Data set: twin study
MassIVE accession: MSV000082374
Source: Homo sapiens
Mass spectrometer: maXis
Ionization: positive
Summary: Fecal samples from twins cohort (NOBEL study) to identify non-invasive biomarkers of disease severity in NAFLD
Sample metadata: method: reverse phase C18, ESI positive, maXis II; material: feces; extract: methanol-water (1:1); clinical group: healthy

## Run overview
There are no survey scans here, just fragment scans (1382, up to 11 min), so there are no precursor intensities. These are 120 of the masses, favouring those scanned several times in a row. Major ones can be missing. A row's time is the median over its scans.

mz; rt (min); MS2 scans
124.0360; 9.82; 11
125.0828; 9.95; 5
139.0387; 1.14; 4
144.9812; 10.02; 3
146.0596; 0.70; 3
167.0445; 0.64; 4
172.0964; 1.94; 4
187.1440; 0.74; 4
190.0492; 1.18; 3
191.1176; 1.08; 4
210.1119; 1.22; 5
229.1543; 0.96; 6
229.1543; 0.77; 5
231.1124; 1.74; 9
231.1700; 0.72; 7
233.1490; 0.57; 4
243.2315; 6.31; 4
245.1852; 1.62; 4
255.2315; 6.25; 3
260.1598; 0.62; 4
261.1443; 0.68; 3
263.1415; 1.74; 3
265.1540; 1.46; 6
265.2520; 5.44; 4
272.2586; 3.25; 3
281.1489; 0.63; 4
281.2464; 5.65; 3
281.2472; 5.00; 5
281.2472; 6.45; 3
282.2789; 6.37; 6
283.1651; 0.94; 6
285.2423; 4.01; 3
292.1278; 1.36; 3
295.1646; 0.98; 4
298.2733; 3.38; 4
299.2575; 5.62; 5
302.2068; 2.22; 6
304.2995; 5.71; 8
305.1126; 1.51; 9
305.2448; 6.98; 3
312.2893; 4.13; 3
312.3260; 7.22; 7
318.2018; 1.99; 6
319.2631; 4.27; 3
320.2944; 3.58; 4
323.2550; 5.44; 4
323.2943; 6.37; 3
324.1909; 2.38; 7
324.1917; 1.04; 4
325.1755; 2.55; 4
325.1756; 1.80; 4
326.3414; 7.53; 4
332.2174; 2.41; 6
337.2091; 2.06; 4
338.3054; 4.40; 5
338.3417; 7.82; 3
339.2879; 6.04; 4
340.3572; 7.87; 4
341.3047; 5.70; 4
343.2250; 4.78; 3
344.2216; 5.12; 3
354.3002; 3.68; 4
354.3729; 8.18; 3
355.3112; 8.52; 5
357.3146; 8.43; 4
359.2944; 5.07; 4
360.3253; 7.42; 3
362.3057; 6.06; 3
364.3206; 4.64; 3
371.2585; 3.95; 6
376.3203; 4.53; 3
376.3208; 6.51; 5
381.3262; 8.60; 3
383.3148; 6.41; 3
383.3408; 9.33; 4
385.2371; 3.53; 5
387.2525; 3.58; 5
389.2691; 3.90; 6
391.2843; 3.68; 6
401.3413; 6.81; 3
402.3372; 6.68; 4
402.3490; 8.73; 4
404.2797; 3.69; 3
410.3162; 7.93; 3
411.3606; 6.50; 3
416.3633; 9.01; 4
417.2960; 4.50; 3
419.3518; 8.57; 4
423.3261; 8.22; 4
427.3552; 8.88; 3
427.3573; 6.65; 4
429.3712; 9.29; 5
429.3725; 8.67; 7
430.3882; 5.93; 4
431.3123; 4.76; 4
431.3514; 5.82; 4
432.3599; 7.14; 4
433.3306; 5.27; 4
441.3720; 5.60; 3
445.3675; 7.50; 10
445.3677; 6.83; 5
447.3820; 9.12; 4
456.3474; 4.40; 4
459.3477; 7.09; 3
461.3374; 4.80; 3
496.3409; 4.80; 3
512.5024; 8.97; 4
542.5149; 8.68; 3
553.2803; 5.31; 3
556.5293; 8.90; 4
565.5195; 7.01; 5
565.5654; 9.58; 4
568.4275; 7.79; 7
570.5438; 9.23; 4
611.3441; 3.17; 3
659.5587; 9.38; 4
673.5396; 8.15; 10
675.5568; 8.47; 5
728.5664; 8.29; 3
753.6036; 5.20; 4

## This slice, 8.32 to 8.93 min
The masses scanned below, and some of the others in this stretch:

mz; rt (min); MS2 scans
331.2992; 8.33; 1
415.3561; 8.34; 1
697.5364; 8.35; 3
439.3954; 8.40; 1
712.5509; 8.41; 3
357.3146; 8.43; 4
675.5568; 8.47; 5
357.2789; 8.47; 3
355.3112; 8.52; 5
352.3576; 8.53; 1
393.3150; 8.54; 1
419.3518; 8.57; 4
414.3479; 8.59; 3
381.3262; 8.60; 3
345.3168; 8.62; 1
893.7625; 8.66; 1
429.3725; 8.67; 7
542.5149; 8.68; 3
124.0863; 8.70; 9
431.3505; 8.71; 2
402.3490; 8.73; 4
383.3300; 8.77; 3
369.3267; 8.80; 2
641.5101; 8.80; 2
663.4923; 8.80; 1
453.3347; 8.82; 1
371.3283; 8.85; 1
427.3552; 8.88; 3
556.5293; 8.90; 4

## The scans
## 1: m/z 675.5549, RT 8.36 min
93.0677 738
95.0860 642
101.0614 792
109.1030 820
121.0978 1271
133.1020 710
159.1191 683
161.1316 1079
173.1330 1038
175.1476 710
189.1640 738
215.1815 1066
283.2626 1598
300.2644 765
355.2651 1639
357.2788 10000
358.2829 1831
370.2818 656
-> The ion is C42H75O6+.
Fragment ions:
- 95.0860: C7H11+
- 133.1020: C10H13+
- 161.1316: C12H17+
- 173.1330: C13H17+
- 175.1476: C13H19+
- 189.1640: C14H21+
- 283.2626: C18H35O2+
- 355.2651: C24H35O2+
- 357.2788: C24H37O2+

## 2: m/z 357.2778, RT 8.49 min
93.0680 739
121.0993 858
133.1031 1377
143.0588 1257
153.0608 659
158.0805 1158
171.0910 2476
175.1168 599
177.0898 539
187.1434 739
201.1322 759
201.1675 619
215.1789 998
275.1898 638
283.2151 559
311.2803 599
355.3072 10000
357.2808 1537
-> Best ion formula, uncertain: C24H37O2+. A better scan would help confirm this. Some main peaks are unassigned, so the spectrum may be mixed.

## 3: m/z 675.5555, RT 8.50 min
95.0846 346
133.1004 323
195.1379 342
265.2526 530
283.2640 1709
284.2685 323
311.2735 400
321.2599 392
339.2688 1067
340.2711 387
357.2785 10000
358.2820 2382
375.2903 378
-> C42H75O6+; most likely C42H74O6 as [M+H]+. No structure assigned. Likely class: Steroids and steroid derivatives.
Structure candidates for C42H74O6 [M+H]+, most likely first:
- CCCCCCC(O)CCCCCCCCCCC(=O)OC1CCC2(C)C(CCC3C2CC(O)C2(C)C(C(C)CCC(=O)O)CCC32)C1 (in silico) (0.08)
- CCCCCCC(O)CCCCCCCCCCC(=O)OC1CCC2(C)C(C1)CC(O)C1C2CCC2(C)C(C(C)CCC(=O)O)CCC12 (in silico) (0.06)
- other (0.86)
Fragment ions:
- 265.2526: C18H33O+
- 283.2640: C18H35O2+
- 311.2735: C23H35+
- 339.2688: C24H35O+
- 357.2785: C24H37O2+

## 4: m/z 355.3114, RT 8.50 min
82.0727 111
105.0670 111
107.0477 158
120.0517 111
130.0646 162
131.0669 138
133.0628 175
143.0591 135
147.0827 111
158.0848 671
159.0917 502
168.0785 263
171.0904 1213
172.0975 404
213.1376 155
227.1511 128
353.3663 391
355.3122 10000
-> The ion is C24H39N2+. A better scan would help confirm this.

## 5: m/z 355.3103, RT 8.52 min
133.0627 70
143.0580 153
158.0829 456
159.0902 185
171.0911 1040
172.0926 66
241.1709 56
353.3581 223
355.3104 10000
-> The ion is C24H39N2+.
Fragment ions:
- 158.0829: C10H10N2+•
- 159.0902: C10H11N2+
- 171.0911: C11H11N2+
- 241.1709: C16H21N2+
- 355.3104: precursor

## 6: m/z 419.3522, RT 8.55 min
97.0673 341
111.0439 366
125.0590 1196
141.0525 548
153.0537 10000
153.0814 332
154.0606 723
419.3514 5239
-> Best ion formula, uncertain: C27H47O3+. A better scan would help confirm this.
Fragment ions:
- 125.0590: C7H9O2+
- 153.0537: C8H9O3+
- 419.3514: precursor

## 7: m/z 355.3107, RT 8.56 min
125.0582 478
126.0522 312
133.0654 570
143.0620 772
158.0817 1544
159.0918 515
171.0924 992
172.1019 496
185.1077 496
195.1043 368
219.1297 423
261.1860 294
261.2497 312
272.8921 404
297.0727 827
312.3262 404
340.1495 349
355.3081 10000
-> Best ion formula, uncertain: C24H39N2+.

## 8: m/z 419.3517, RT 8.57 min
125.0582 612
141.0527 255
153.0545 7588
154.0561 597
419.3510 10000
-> Best ion formula, uncertain: C27H47O3+. A better scan would help confirm this.
Fragment ions:
- 153.0545: C8H9O3+
- 419.3510: precursor

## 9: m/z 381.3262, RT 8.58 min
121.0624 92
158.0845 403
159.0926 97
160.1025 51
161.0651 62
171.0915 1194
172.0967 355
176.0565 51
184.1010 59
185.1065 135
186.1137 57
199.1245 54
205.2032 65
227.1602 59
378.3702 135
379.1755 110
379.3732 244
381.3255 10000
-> Best ion formula, uncertain: C26H41N2+. A better scan would help confirm this.
Fragment ions:
- 158.0845: C10H10N2+•
- 171.0915: C11H11N2+
- 185.1065: C12H13N2+
- 381.3255: precursor

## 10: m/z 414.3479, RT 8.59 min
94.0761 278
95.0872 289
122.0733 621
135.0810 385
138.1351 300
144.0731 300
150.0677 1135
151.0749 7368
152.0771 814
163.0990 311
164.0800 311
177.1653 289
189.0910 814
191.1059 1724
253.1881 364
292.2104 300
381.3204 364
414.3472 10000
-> Fragments with one fitting formula: 135.0810 C9H11O+. Formula candidates: C26H44N3O+, score 0.08.

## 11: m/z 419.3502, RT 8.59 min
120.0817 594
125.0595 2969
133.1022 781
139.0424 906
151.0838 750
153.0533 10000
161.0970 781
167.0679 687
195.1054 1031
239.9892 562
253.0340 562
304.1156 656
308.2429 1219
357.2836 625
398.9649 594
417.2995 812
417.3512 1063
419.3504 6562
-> Best ion formula, uncertain: C27H47O3+.
Fragment ions:
- 125.0595: C7H9O2+
- 153.0533: C8H9O3+
- 419.3504: precursor

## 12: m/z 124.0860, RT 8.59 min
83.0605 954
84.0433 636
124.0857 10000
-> The ion is C6H10N3+. A better scan would help confirm this.
Fragment ions:
- 83.0605: C4H7N2+ (loss of C2H3N)
- 124.0857: precursor

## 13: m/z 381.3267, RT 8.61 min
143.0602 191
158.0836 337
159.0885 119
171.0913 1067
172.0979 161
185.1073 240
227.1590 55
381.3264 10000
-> Best ion formula, uncertain: C26H41N2+. A better scan would help confirm this.
Fragment ions:
- 143.0602: C9H7N2+
- 158.0836: C10H10N2+•
- 171.0913: C11H11N2+
- 172.0979: C11H12N2+•
- 185.1073: C12H13N2+
- 381.3264: precursor

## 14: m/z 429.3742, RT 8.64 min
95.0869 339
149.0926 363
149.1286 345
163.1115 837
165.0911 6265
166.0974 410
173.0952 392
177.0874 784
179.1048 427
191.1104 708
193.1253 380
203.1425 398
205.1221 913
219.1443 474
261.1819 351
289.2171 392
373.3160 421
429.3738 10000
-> Best ion formula, uncertain: C29H49O2+.
Fragment ions:
- 163.1115: C11H15O+
- 165.0911: C10H13O2+
- 173.0952: C12H13O+
- 203.1425: C14H19O+
- 205.1221: C13H17O2+
- 289.2171: C19H29O2+

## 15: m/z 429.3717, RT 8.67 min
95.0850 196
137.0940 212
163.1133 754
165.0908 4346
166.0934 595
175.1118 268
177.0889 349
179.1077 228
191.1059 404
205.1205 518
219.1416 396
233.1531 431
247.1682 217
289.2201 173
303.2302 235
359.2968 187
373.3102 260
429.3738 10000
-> C29H49O2+; most likely C29H48O2 as [M+H]+. No structure assigned.
Fragment ions:
- 95.0850: C7H11+
- 165.0908: C10H13O2+
- 175.1118: C12H15O+
- 191.1059: C12H15O2+
- 205.1205: C13H17O2+
- 233.1531: C15H21O2+
- 247.1682: C16H23O2+
- 303.2302: C20H31O2+
- 373.3102: C25H41O2+ (loss of C4H8)
- 429.3738: precursor

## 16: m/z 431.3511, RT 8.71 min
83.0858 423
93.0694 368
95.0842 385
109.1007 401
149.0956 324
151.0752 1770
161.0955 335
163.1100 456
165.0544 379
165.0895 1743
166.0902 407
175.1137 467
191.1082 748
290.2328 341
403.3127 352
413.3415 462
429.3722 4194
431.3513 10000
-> Best ion formula, uncertain: C28H47O3+.

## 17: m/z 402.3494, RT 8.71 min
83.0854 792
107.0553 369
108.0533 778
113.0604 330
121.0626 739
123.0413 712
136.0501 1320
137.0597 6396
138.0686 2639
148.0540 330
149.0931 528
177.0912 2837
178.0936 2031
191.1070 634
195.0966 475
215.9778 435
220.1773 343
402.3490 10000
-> Fragments with one fitting formula: 113.0604 C6H9O2+, 83.0854 C6H11+. Formula candidates: C23H49NO2P+, score 0.10.

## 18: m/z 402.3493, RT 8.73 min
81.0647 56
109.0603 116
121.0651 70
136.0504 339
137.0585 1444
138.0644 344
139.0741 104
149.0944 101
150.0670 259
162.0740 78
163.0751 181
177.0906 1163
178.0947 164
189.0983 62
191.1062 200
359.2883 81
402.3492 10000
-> Formula candidates: C23H49NO2P+, score 0.08.

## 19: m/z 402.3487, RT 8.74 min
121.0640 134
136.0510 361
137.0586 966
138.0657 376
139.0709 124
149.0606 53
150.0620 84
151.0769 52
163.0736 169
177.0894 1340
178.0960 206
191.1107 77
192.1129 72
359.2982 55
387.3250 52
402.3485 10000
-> Formula candidates: C25H44N3O+, score 0.13.

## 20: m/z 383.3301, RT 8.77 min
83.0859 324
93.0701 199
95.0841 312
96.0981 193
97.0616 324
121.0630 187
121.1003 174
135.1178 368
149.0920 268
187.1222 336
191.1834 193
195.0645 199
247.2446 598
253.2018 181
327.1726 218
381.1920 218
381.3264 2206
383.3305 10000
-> Best ion formula, uncertain: C27H43O+. A better scan would help confirm this.

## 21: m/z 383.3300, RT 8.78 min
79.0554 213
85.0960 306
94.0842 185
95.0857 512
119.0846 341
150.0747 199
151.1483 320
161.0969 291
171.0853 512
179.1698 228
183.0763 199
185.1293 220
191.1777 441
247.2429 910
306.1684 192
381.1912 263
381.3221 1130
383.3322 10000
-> Best ion formula, uncertain: C27H43O+. A better scan would help confirm this.

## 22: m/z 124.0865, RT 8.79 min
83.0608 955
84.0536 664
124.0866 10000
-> The ion is C6H10N3+. A better scan would help confirm this.
Fragment ions:
- 83.0608: C4H7N2+ (loss of C2H3N)
- 124.0866: precursor

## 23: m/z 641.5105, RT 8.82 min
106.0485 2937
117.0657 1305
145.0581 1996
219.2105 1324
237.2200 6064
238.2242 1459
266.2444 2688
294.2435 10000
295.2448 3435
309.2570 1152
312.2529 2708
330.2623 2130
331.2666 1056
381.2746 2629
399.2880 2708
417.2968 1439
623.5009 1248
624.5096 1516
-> Likely NAGlySer 15:0/16:0, CCCCCCCCCCCCCCC(=O)OC(CCCCCCCC)CCCCCCC(=O)NCC(=O)NC(CO)C(=O)O or a close isomer (C36H68N2O7, [M+H]+). Likely class: Carboxylic acids and derivatives.
Structure candidates for C36H68N2O7 [M+H]+, most likely first:
- NAGlySer 15:0/16:0, CCCCCCCCCCCCCCC(=O)OC(CCCCCCCC)CCCCCCC(=O)NCC(=O)NC(CO)C(=O)O (0.20)
- CC(C)CCCCCCCCCCCC(=O)OC(CCCCCCCCCCC(C)C)CC(=O)NCC(=O)NC(CO)C(=O)O (0.17)
- Topostin D (D640), CCCCCCCCCCCCCC(CC(=O)NCC(=O)NC(CO)C(=O)O)OC(=O)CCCCCCCCCCCC(C)C (0.09)
- CCCCCCCCCCCCCCCCCC(=O)OC(CCCCCC)CCCCCC(=O)NCC(=O)NC(CO)C(=O)O (0.09)
- other (0.45)
Fragment ions:
- 106.0485: C3H8NO3+
- 117.0657: C4H9N2O2+
- 219.2105: C16H27+
- 237.2200: C16H29O+
- 294.2435: C18H32NO2+
- 309.2570: C23H33+
- 312.2529: C18H34NO3+
- 330.2623: C18H36NO4+
- 381.2746: C21H37N2O4+
- 417.2968: C21H41N2O6+
- 623.5009: C36H67N2O6+ (loss of H2O)
- 624.5096: C36H68N2O6+•

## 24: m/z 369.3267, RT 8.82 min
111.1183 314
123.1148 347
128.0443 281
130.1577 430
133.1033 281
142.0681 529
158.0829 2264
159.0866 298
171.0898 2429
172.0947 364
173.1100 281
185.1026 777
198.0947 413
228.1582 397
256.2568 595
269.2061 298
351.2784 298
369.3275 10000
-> Best ion formula, uncertain: C25H41N2+.

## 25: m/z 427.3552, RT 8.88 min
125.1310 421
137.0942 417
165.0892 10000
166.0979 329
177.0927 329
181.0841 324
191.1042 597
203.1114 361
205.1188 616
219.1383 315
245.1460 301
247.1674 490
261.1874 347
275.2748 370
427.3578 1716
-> The ion is C29H47O2+. A better scan would help confirm this. Some main peaks are unassigned, so the spectrum may be mixed.

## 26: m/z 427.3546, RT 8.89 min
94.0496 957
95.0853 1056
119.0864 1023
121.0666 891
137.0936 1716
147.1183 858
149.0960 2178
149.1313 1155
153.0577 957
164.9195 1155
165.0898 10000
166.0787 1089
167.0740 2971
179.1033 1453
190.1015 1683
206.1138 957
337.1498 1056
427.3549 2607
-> C29H47O2+; most likely C29H46O2 as [M+H]+. No structure assigned. A better scan would help confirm this.
Structure candidates for C29H46O2 [M+H]+, most likely first:
- CC(C)=CCCC(C)=CCCC(C)CCCC1(C)CCc2c(C)c(O)c(C)c(C)c2O1 (0.15)
- CC(C)=CCCC(C)CCCC(C)=CCCC1(C)CCc2c(C)c(O)c(C)c(C)c2O1 (in silico) (0.03)
- other (0.82)
Fragment ions:
- 95.0853: C7H11+
- 119.0864: C9H11+
- 149.0960: C10H13O+
- 149.1313: C11H17+
- 165.0898: C10H13O2+
- 427.3549: precursor

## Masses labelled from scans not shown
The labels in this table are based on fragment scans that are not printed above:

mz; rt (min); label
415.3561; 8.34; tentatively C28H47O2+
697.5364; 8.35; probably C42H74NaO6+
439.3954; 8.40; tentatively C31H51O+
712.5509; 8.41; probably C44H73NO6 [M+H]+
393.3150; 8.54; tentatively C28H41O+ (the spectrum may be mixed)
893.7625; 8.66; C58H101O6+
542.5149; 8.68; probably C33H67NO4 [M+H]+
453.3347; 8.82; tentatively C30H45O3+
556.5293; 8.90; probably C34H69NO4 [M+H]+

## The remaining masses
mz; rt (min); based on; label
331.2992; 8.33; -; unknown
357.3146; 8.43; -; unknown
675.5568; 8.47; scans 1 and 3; probably C42H74O6 [M+H]+
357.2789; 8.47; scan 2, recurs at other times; tentatively C24H37O2+ (the spectrum may be mixed) (perhaps background, or a peak's tail)
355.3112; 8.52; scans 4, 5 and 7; probably C24H39N2+
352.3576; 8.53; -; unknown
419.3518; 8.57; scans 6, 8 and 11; tentatively C27H47O3+
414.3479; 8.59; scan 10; unknown
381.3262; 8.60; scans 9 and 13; tentatively C26H41N2+
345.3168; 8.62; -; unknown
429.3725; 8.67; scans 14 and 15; probably C29H48O2 [M+H]+
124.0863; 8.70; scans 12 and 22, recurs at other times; probably C6H10N3+ (perhaps background, or a peak's tail)
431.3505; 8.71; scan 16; tentatively C28H47O3+
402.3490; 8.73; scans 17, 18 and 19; unknown
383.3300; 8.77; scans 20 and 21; tentatively C27H43O+
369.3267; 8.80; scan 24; tentatively C25H41N2+
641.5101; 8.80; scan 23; likely NAGlySer 15:0/16:0 or an isomer, C36H68N2O7 [M+H]+
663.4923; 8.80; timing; probably [M+Na]+ of the molecule that gives 641.5101 (likely NAGlySer 15:0/16:0 or an isomer)
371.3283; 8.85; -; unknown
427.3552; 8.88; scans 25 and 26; probably C29H46O2 [M+H]+

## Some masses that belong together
- At 8.80 min, 2 masses probably come from one molecule, likely NAGlySer 15:0/16:0 or an isomer (C36H68N2O7): 641.5101 [M+H]+ and 663.4923 [M+Na]+.